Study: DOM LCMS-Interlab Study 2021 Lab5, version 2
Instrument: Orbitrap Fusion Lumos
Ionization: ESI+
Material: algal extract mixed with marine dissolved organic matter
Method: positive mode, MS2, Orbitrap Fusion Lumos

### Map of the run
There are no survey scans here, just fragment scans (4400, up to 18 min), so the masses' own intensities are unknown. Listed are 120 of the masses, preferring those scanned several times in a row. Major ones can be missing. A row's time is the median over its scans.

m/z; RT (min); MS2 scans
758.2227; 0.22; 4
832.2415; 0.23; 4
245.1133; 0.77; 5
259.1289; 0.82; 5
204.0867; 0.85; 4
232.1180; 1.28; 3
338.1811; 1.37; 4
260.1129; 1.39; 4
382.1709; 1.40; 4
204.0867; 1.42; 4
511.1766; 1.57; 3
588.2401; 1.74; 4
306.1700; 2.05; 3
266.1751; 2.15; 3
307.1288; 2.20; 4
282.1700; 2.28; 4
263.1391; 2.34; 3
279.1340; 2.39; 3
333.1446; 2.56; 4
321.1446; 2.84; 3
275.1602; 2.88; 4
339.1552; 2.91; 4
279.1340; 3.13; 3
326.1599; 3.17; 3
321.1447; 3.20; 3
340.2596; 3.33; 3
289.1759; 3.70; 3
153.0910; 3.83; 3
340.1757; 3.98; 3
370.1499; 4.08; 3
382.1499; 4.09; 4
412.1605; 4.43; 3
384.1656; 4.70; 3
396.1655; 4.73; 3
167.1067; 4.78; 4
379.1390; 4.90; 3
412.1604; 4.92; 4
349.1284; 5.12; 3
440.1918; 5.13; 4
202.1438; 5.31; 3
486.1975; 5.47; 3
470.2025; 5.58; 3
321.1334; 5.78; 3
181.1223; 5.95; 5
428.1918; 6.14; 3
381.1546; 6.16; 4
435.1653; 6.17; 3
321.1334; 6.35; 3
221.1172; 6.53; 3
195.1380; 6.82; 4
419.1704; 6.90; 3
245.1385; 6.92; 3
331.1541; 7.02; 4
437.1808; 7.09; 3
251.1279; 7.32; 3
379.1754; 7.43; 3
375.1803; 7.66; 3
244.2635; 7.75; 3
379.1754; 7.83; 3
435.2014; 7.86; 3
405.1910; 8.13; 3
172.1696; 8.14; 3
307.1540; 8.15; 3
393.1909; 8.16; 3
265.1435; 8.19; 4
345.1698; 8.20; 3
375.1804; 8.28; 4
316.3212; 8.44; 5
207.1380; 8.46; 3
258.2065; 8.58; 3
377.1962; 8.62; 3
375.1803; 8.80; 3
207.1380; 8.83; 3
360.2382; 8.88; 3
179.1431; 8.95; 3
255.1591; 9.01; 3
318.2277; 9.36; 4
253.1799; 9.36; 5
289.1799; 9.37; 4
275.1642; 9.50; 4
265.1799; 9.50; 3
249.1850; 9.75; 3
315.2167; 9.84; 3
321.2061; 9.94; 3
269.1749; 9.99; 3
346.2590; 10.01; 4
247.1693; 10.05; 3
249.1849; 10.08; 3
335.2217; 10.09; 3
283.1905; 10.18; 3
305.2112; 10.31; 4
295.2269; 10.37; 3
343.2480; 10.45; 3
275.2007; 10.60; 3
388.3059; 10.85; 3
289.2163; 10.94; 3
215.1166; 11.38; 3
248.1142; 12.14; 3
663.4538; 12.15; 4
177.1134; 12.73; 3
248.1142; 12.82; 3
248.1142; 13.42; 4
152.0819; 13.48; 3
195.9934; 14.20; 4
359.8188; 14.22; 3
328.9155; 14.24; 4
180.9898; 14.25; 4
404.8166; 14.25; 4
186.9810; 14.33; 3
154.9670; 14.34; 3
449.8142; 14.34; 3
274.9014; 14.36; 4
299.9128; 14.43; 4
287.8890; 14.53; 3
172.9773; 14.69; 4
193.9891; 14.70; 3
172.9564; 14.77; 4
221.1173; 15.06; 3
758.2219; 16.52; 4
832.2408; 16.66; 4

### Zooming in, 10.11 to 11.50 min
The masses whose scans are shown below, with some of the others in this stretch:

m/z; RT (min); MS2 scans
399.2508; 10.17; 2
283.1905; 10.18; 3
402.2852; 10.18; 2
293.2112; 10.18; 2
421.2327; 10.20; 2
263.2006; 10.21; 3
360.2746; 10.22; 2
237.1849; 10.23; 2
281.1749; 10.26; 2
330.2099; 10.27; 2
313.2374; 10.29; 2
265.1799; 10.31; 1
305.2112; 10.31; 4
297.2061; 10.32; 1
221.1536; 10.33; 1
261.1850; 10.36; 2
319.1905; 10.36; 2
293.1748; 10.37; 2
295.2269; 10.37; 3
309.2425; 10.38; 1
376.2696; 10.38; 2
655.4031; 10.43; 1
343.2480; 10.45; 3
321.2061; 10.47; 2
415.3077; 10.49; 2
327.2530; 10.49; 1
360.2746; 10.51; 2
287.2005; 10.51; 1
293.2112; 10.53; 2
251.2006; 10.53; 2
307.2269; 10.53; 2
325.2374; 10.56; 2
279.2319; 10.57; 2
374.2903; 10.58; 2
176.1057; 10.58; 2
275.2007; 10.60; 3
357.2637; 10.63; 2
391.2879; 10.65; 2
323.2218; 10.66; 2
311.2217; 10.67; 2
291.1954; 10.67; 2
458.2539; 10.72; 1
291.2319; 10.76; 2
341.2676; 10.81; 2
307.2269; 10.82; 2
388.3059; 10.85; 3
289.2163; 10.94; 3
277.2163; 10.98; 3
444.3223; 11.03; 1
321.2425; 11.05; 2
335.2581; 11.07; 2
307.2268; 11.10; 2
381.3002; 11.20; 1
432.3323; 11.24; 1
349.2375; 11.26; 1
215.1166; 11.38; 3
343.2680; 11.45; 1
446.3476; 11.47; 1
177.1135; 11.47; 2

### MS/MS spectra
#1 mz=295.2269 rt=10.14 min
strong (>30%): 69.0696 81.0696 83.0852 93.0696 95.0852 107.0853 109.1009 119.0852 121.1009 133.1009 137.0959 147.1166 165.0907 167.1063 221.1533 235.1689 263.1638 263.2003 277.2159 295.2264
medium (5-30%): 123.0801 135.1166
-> Ion formula C18H31O3+; adduct and structure open. Confidence 1.00.
Peaks:
- 295.2264 precursor
- 277.2159 C18H29O2+ (H2O lost)
- 263.2003 C17H27O2+ (CH4O lost)
- 235.1689 C15H23O2+ (C3H8O lost)
- 221.1533 C14H21O2+ (C4H10O lost)
- 167.1063 C10H15O2+
- 165.0907 C10H13O2+
- 147.1166 C11H15+
- 137.0959 C9H13O+
- 135.1166 C10H15+
- 133.1009 C10H13+
- 123.0801 C8H11O+
- 121.1009 C9H13+
- 119.0852 C9H11+
- 109.1009 C8H13+
- 107.0853 C8H11+
- 95.0852 C7H11+
- 93.0696 C7H9+
- 83.0852 C6H11+
- 81.0696 C6H9+
- 69.0696 C5H9+

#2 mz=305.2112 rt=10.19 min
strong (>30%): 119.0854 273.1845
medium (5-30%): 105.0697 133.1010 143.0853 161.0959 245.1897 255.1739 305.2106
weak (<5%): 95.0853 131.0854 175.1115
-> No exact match. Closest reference: Canangalia H, COC(=O)C=C(C)CCC1C(C)(O)CCC(O)C1(C)C ([M+H-2H2O]+ 249.1849), shifted by +56.0262 (+C3H4O). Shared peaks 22, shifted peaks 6. That gives C19H29O3+. The link is tentative.
Peaks:
- 305.2106 precursor
- 273.1845 C18H25O2+ (CH4O lost)
- 255.1739 C18H23O+
- 245.1897 C17H25O+ (C2H4O2 lost)
- 175.1115 C12H15O+
- 161.0959 C11H13O+
- 133.1010 C10H13+
- 119.0854 C9H11+
- 105.0697 C8H9+
- 95.0853 C7H11+

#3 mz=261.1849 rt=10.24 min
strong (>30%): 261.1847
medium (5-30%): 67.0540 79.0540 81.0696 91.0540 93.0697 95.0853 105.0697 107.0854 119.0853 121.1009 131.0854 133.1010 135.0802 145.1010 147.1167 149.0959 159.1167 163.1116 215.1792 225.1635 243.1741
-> Ion formula C17H25O2+; adduct and structure open. Confidence 0.99.
Peaks:
- 261.1847 precursor
- 243.1741 C17H23O+ (H2O lost)
- 225.1635 C17H21+ (2 H2O lost)
- 215.1792 C16H23+ (CH2O2 lost)
- 163.1116 C11H15O+ (C6H10O lost)
- 159.1167 C12H15+
- 149.0959 C10H13O+
- 147.1167 C11H15+
- 145.1010 C11H13+
- 135.0802 C9H11O+
- 133.1010 C10H13+
- 131.0854 C10H11+
- 121.1009 C9H13+
- 119.0853 C9H11+
- 107.0854 C8H11+
- 105.0697 C8H9+
- 95.0853 C7H11+
- 93.0697 C7H9+
- 91.0540 C7H7+
- 81.0696 C6H9+
- 79.0540 C6H7+
- 67.0540 C5H7+

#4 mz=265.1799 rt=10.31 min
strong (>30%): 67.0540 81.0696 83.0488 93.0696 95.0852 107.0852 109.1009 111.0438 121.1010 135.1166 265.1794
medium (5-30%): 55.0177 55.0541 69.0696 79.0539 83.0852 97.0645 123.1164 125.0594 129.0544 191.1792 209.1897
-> Ion formula C16H25O3+; adduct and structure open. Confidence 0.99.
Peaks:
- 265.1794 precursor
- 209.1897 C14H25O+ (C2O2 lost)
- 191.1792 C14H23+ (C2H2O3 lost)
- 135.1166 C10H15+
- 129.0544 C6H9O3+
- 125.0594 C7H9O2+
- 123.1164 C9H15+
- 121.1010 C9H13+
- 111.0438 C6H7O2+
- 109.1009 C8H13+
- 107.0852 C8H11+
- 97.0645 C6H9O+
- 95.0852 C7H11+
- 93.0696 C7H9+
- 83.0852 C6H11+
- 83.0488 C5H7O+
- 81.0696 C6H9+
- 79.0539 C6H7+
- 69.0696 C5H9+
- 67.0540 C5H7+
- 55.0541 C4H7+
- 55.0177 C3H3O+

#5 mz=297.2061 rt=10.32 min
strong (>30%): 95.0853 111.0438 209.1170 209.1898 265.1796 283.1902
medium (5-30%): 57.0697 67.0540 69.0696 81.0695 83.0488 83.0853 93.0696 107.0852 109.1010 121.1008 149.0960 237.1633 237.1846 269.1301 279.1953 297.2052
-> Ion formula C17H29O4+; adduct and structure open. Confidence 0.97.
Peaks:
- 297.2052 precursor
- 283.1902 C16H27O4+ (CH2 lost)
- 279.1953 C17H27O3+ (H2O lost)
- 265.1796 C16H25O3+ (CH4O lost)
- 237.1846 C15H25O2+ (C2H4O2 lost)
- 209.1898 C14H25O+ (C3H4O3 lost)
- 209.1170 C12H17O3+ (C5H12O lost)
- 149.0960 C10H13O+
- 121.1008 C9H13+
- 111.0438 C6H7O2+
- 109.1010 C8H13+
- 107.0852 C8H11+
- 95.0853 C7H11+
- 93.0696 C7H9+
- 83.0853 C6H11+
- 83.0488 C5H7O+
- 81.0695 C6H9+
- 69.0696 C5H9+
- 67.0540 C5H7+
- 57.0697 C4H9+

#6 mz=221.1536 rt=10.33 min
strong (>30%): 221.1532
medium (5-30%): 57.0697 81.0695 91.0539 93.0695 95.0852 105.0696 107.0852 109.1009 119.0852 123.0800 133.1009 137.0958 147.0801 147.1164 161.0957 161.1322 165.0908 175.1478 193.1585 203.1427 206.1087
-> Ion formula C14H21O2+; adduct and structure open. Confidence 1.00.
Peaks:
- 221.1532 precursor
- 203.1427 C14H19O+ (H2O lost)
- 193.1585 C13H21O+ (CO lost)
- 175.1478 C13H19+ (CH2O2 lost)
- 165.0908 C10H13O2+ (C4H8 lost)
- 161.1322 C12H17+ (C2H4O2 lost)
- 161.0957 C11H13O+ (C3H8O lost)
- 147.1164 C11H15+ (C3H6O2 lost)
- 147.0801 C10H11O+ (C4H10O lost)
- 137.0958 C9H13O+ (C5H8O lost)
- 133.1009 C10H13+ (C4H8O2 lost)
- 123.0800 C8H11O+ (C6H10O lost)
- 119.0852 C9H11+
- 109.1009 C8H13+
- 107.0852 C8H11+
- 105.0696 C8H9+
- 95.0852 C7H11+
- 93.0695 C7H9+
- 91.0539 C7H7+
- 81.0695 C6H9+
- 57.0697 C4H9+

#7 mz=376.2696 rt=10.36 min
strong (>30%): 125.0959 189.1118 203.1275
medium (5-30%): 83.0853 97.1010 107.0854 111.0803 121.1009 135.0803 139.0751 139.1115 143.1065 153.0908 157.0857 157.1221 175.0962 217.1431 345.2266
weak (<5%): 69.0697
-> Ion formula C19H38NO6+; adduct and structure open. Confidence 1.00.
Peaks:
- 345.2266 C18H33O6+ (CH5N lost)
- 217.1431 C11H21O4+
- 203.1275 C10H19O4+
- 189.1118 C9H17O4+
- 175.0962 C8H15O4+
- 157.1221 C9H17O2+
- 157.0857 C8H13O3+
- 153.0908 C9H13O2+
- 143.1065 C8H15O2+
- 139.1115 C9H15O+
- 139.0751 C8H11O2+
- 135.0803 C9H11O+
- 125.0959 C8H13O+
- 121.1009 C9H13+
- 111.0803 C7H11O+
- 107.0854 C8H11+
- 97.1010 C7H13+
- 83.0853 C6H11+
- 69.0697 C5H9+

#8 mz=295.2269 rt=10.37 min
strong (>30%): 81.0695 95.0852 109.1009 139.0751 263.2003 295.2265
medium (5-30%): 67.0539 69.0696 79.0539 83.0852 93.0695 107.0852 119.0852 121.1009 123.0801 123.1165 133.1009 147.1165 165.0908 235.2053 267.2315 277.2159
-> Ion formula C18H31O3+; adduct and structure open. Confidence 1.00.
Peaks:
- 295.2265 precursor
- 277.2159 C18H29O2+ (H2O lost)
- 267.2315 C17H31O2+ (CO lost)
- 263.2003 C17H27O2+ (CH4O lost)
- 235.2053 C16H27O+ (C2H4O2 lost)
- 165.0908 C10H13O2+
- 147.1165 C11H15+
- 139.0751 C8H11O2+
- 133.1009 C10H13+
- 123.1165 C9H15+
- 123.0801 C8H11O+
- 121.1009 C9H13+
- 119.0852 C9H11+
- 109.1009 C8H13+
- 107.0852 C8H11+
- 95.0852 C7H11+
- 93.0695 C7H9+
- 83.0852 C6H11+
- 81.0695 C6H9+
- 79.0539 C6H7+
- 69.0696 C5H9+
- 67.0539 C5H7+

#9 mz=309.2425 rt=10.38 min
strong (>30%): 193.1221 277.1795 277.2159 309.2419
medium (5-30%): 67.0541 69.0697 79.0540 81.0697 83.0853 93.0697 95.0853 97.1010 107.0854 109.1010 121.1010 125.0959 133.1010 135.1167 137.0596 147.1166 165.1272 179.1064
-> Ion formula C19H33O3+; adduct and structure open. Confidence 1.00.
Peaks:
- 309.2419 precursor
- 277.2159 C18H29O2+ (CH4O lost)
- 193.1221 C12H17O2+
- 179.1064 C11H15O2+
- 165.1272 C11H17O+
- 147.1166 C11H15+
- 137.0596 C8H9O2+
- 135.1167 C10H15+
- 133.1010 C10H13+
- 125.0959 C8H13O+
- 121.1010 C9H13+
- 109.1010 C8H13+
- 107.0854 C8H11+
- 97.1010 C7H13+
- 95.0853 C7H11+
- 93.0697 C7H9+
- 83.0853 C6H11+
- 81.0697 C6H9+
- 79.0540 C6H7+
- 69.0697 C5H9+
- 67.0541 C5H7+

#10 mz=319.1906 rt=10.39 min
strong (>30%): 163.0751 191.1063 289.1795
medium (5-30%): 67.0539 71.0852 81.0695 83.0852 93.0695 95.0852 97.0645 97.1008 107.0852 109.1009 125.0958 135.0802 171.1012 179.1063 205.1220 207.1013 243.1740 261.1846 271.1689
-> Likely formula C19H26O4 ([M+H]+, ion C19H27O4+). Confidence 0.85.
Peaks:
- 289.1795 C18H25O3+ (CH2O lost)
- 271.1689 C18H23O2+ (CH4O2 lost)
- 261.1846 C17H25O2+ (C2H2O2 lost)
- 243.1740 C17H23O+ (C2H4O3 lost)
- 207.1013 C12H15O3+
- 205.1220 C13H17O2+
- 191.1063 C12H15O2+
- 179.1063 C11H15O2+
- 171.1012 C9H15O3+
- 163.0751 C10H11O2+
- 135.0802 C9H11O+
- 125.0958 C8H13O+
- 109.1009 C8H13+
- 107.0852 C8H11+
- 97.1008 C7H13+
- 97.0645 C6H9O+
- 95.0852 C7H11+
- 93.0695 C7H9+
- 83.0852 C6H11+
- 81.0695 C6H9+
- 71.0852 C5H11+
- 67.0539 C5H7+

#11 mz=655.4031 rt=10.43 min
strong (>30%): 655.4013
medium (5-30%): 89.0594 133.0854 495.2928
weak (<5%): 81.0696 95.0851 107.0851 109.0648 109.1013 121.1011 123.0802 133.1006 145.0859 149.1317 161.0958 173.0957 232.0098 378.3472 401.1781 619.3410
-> By mass alone: 149.1317 C11H17+, 145.0859 C7H13O3+, 133.1006 C10H13+, 133.0854 C6H13O3+, 123.0802 C8H11O+, 121.1011 C9H13+, 109.1013 C8H13+, 109.0648 C7H9O+, 107.0851 C8H11+, 95.0851 C7H11+, 89.0594 C4H9O2+, 81.0696 C6H9+. Tentative formulas, best first: C33H60NaO11+, score 0.47. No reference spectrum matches.

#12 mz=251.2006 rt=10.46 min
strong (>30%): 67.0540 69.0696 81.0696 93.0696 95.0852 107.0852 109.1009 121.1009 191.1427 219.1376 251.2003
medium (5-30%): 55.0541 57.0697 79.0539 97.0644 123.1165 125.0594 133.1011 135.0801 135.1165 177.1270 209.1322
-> Likely formula C16H26O2 ([M+H]+, ion C16H27O2+). Confidence 0.83.
Peaks:
- 251.2003 precursor
- 191.1427 C13H19O+ (C3H8O lost)
- 177.1270 C12H17O+ (C4H10O lost)
- 135.1165 C10H15+
- 135.0801 C9H11O+
- 133.1011 C10H13+
- 125.0594 C7H9O2+
- 123.1165 C9H15+
- 121.1009 C9H13+
- 109.1009 C8H13+
- 107.0852 C8H11+
- 97.0644 C6H9O+
- 95.0852 C7H11+
- 93.0696 C7H9+
- 81.0696 C6H9+
- 79.0539 C6H7+
- 69.0696 C5H9+
- 67.0540 C5H7+
- 57.0697 C4H9+
- 55.0541 C4H7+

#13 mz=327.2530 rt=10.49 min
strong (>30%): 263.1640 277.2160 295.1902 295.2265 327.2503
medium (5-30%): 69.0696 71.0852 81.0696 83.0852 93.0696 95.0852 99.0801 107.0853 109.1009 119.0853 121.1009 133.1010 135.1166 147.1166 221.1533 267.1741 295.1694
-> Losses from the precursor: CH4O to 295.2265. By mass alone: 135.1166 C10H15+, 121.1009 C9H13+, 119.0853 C9H11+, 109.1009 C8H13+, 107.0853 C8H11+, 99.0801 C6H11O+, 95.0852 C7H11+, 93.0696 C7H9+, 83.0852 C6H11+, 81.0696 C6H9+, 71.0852 C5H11+, 69.0696 C5H9+. No formula scored well. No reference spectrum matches.

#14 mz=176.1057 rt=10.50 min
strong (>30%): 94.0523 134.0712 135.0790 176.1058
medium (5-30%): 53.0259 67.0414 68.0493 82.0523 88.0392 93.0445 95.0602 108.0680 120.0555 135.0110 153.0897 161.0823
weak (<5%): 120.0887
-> By mass alone: 161.0823 C8H9N4+, 134.0712 C7H8N3+, 120.0555 C6H6N3+, 68.0493 C4H6N+. No formula scored well. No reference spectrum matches.

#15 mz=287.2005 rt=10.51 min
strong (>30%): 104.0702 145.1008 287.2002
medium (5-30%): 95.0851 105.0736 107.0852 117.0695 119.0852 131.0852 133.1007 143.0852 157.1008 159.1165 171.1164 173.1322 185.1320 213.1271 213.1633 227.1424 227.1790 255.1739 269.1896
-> Ion formula C19H27O2+; adduct and structure open. Confidence 1.00.
Peaks:
- 287.2002 precursor
- 269.1896 C19H25O+ (H2O lost)
- 255.1739 C18H23O+ (CH4O lost)
- 227.1790 C17H23+ (C2H4O2 lost)
- 227.1424 C16H19O+ (C3H8O lost)
- 213.1633 C16H21+ (C3H6O2 lost)
- 213.1271 C15H17O+ (C4H10O lost)
- 185.1320 C14H17+
- 173.1322 C13H17+
- 171.1164 C13H15+
- 159.1165 C12H15+
- 157.1008 C12H13+
- 145.1008 C11H13+
- 143.0852 C11H11+
- 133.1007 C10H13+
- 131.0852 C10H11+
- 119.0852 C9H11+
- 117.0695 C9H9+
- 107.0852 C8H11+
- 95.0851 C7H11+

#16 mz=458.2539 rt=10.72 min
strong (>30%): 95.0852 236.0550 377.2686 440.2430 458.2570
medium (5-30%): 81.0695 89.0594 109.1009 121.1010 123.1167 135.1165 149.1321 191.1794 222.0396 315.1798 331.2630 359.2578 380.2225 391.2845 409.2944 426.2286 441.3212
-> Losses from the precursor: H2O to 440.2430. By mass alone: 149.1321 C11H17+, 135.1165 C10H15+, 123.1167 C9H15+, 121.1010 C9H13+, 109.1009 C8H13+, 95.0852 C7H11+, 89.0594 C4H9O2+, 81.0695 C6H9+. No formula scored well. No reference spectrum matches.

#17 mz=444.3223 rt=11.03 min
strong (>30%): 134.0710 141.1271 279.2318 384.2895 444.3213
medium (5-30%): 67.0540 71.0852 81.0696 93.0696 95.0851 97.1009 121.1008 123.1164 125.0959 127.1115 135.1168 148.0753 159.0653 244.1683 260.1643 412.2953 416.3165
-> Tentative formulas, best first: C26H42N3O3+, score 0.63. If right, neutral C26H41N3O3, [M+H]+. Under C26H42N3O3+: fragment formulas: 412.2953 C25H38N3O2+, 384.2895 C25H38NO2+, 279.2318 C18H31O2+, 260.1643 C16H22NO2+, 244.1683 C16H22NO+, 148.0753 C9H10NO+, 141.1271 C9H17O+, 135.1168 C10H15+, 134.0710 C7H8N3+, 127.1115 C8H15O+, 125.0959 C8H13O+, 123.1164 C9H15+, 121.1008 C9H13+, 97.1009 C7H13+, 95.0851 C7H11+, 93.0696 C7H9+, 81.0696 C6H9+, 71.0852 C5H11+, 67.0540 C5H7+. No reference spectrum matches.

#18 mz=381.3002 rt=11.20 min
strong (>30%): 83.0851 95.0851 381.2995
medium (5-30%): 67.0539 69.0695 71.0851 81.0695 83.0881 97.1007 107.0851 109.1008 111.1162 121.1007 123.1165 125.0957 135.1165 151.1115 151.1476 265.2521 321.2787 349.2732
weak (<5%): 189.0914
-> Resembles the [M+H-H2O]+ spectrum of MG 16:1 (m/z 311.2581); the precursor differs by +C4H6O. (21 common, 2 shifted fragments) Ion formula C23H41O4+. The scaffold is a hypothesis.
Peaks:
- 381.2995 precursor
- 151.1476 C11H19+
- 151.1115 C10H15O+
- 135.1165 C10H15+
- 125.0957 C8H13O+
- 123.1165 C9H15+
- 121.1007 C9H13+
- 111.1162 C8H15+
- 109.1008 C8H13+
- 107.0851 C8H11+
- 97.1007 C7H13+
- 95.0851 C7H11+
- 83.0851 C6H11+
- 81.0695 C6H9+
- 71.0851 C5H11+
- 69.0695 C5H9+
- 67.0539 C5H7+

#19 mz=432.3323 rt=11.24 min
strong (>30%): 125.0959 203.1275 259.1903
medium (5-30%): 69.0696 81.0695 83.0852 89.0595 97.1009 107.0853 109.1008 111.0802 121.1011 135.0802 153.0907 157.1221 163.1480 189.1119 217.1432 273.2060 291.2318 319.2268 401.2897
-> Likely formula C23H42O6 ([M+NH4]+, ion C23H46NO6+). Confidence 0.90.
Peaks:
- 401.2897 C22H41O6+ (CH5N lost)
- 319.2268 C20H31O3+
- 273.2060 C15H29O4+
- 259.1903 C14H27O4+
- 217.1432 C11H21O4+
- 203.1275 C10H19O4+
- 189.1119 C9H17O4+
- 163.1480 C12H19+
- 157.1221 C9H17O2+
- 153.0907 C9H13O2+
- 135.0802 C9H11O+
- 125.0959 C8H13O+
- 121.1011 C9H13+
- 111.0802 C7H11O+
- 109.1008 C8H13+
- 107.0853 C8H11+
- 97.1009 C7H13+
- 83.0852 C6H11+
- 81.0695 C6H9+
- 69.0696 C5H9+

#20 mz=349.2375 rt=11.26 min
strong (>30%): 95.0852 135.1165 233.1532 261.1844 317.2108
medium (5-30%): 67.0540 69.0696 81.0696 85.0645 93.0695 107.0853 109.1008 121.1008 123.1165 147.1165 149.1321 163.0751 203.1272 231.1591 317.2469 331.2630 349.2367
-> Ion formula C21H33O4+; adduct and structure open. Confidence 0.99.
Peaks:
- 349.2367 precursor
- 317.2108 C20H29O3+ (CH4O lost)
- 261.1844 C17H25O2+ (C4H8O2 lost)
- 233.1532 C15H21O2+
- 231.1591 C12H23O4+
- 203.1272 C10H19O4+
- 163.0751 C10H11O2+
- 149.1321 C11H17+
- 147.1165 C11H15+
- 135.1165 C10H15+
- 123.1165 C9H15+
- 121.1008 C9H13+
- 109.1008 C8H13+
- 107.0853 C8H11+
- 95.0852 C7H11+
- 93.0695 C7H9+
- 85.0645 C5H9O+
- 81.0696 C6H9+
- 69.0696 C5H9+
- 67.0540 C5H7+

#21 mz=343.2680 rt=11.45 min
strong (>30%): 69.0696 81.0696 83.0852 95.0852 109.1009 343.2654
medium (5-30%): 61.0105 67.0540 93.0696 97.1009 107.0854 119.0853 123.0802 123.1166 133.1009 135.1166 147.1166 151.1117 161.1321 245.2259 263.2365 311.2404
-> Tentative composition C20H39O2S+. Confidence 0.56.
Peaks:
- 343.2654 precursor
- 311.2404 C19H35OS+ (CH4O lost)
- 263.2365 C18H31O+
- 245.2259 C18H29+
- 161.1321 C12H17+
- 151.1117 C10H15O+
- 147.1166 C11H15+
- 135.1166 C10H15+
- 133.1009 C10H13+
- 123.1166 C9H15+
- 123.0802 C8H11O+
- 119.0853 C9H11+
- 109.1009 C8H13+
- 107.0854 C8H11+
- 97.1009 C7H13+
- 95.0852 C7H11+
- 93.0696 C7H9+
- 83.0852 C6H11+
- 81.0696 C6H9+
- 69.0696 C5H9+
- 67.0540 C5H7+
- 61.0105 C2H5S+

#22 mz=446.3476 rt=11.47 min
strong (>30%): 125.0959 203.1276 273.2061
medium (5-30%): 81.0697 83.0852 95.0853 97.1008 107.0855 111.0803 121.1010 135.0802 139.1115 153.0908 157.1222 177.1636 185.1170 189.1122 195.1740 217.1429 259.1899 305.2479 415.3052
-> Likely formula C24H44O6 ([M+NH4]+, ion C24H48NO6+). Confidence 0.96. Class: Fatty Acyls.
Peaks:
- 415.3052 C23H43O6+ (CH5N lost)
- 273.2061 C15H29O4+
- 259.1899 C14H27O4+
- 217.1429 C11H21O4+
- 203.1276 C10H19O4+
- 195.1740 C13H23O+
- 189.1122 C9H17O4+
- 185.1170 C10H17O3+
- 177.1636 C13H21+
- 157.1222 C9H17O2+
- 153.0908 C9H13O2+
- 139.1115 C9H15O+
- 135.0802 C9H11O+
- 125.0959 C8H13O+
- 121.1010 C9H13+
- 111.0803 C7H11O+
- 107.0855 C8H11+
- 97.1008 C7H13+
- 95.0853 C7H11+
- 83.0852 C6H11+
- 81.0697 C6H9+
Chance of each structure for C24H44O6 [M+NH4]+:
- O=C(O)CCCCCCCCCCCCCOC(=O)CCCCCCCCC(=O)O (in silico) (0.12)
- other (0.88)

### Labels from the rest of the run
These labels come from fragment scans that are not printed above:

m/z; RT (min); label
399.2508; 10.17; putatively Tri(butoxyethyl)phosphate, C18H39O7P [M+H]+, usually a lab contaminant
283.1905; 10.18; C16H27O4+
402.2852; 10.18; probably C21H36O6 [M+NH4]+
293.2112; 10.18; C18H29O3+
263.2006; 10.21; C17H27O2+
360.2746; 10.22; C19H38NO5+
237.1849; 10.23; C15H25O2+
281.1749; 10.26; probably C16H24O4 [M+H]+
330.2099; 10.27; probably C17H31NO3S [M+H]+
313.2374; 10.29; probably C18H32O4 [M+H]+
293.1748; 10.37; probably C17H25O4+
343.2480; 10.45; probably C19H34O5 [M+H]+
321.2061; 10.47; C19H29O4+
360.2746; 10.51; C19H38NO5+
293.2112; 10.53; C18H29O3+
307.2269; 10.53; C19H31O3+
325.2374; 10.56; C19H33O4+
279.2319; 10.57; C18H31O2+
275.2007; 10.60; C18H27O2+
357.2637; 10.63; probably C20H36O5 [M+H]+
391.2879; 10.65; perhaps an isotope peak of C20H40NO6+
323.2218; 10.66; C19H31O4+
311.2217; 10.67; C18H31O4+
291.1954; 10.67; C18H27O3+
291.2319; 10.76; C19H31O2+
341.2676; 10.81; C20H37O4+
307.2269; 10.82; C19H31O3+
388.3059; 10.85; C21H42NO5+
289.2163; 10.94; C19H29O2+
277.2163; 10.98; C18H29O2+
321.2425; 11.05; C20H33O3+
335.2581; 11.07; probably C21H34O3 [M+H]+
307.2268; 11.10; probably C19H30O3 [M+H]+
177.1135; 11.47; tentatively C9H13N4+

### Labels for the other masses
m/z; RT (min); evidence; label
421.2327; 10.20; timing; probably [M+Na]+ of the molecule that gives 399.2508 (putatively Tri(butoxyethyl)phosphate), usually a lab contaminant
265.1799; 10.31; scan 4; C16H25O3+, in a PEG-type series, so probably a contaminant
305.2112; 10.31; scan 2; C19H29O3+
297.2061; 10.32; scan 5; C17H29O4+
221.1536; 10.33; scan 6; C14H21O2+, in a PEG-type series, so probably a contaminant
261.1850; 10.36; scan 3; C17H25O2+
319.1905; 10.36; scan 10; probably C19H26O4 [M+H]+
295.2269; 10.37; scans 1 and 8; C18H31O3+
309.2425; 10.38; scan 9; C19H33O3+
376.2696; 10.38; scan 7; C19H38NO6+
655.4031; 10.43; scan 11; no label
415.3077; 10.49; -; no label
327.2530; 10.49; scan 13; no label
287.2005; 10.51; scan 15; C19H27O2+
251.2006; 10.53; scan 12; probably C16H26O2 [M+H]+
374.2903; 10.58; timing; probably [M+NH4]+ of the molecule that gives 357.2637 (C20H36O5)
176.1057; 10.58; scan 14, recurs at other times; no label (perhaps background, or a peak's tail)
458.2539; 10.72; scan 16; no label
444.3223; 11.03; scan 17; no label
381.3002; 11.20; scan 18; C23H41O4+
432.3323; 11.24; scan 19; probably C23H42O6 [M+NH4]+
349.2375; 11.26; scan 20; C21H33O4+
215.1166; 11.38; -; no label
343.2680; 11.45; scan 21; tentatively C20H39O2S+
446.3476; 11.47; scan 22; probably C24H44O6 [M+NH4]+

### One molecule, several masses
- At 10.17 min, 2 masses probably come from one molecule, putatively Tri(butoxyethyl)phosphate (C18H39O7P), usually a lab contaminant: 399.2508 [M+H]+ and 421.2327 [M+Na]+.
- At 10.63 min, 2 masses probably come from one molecule, C20H36O5: 357.2637 [M+H]+ and 374.2903 [M+NH4]+.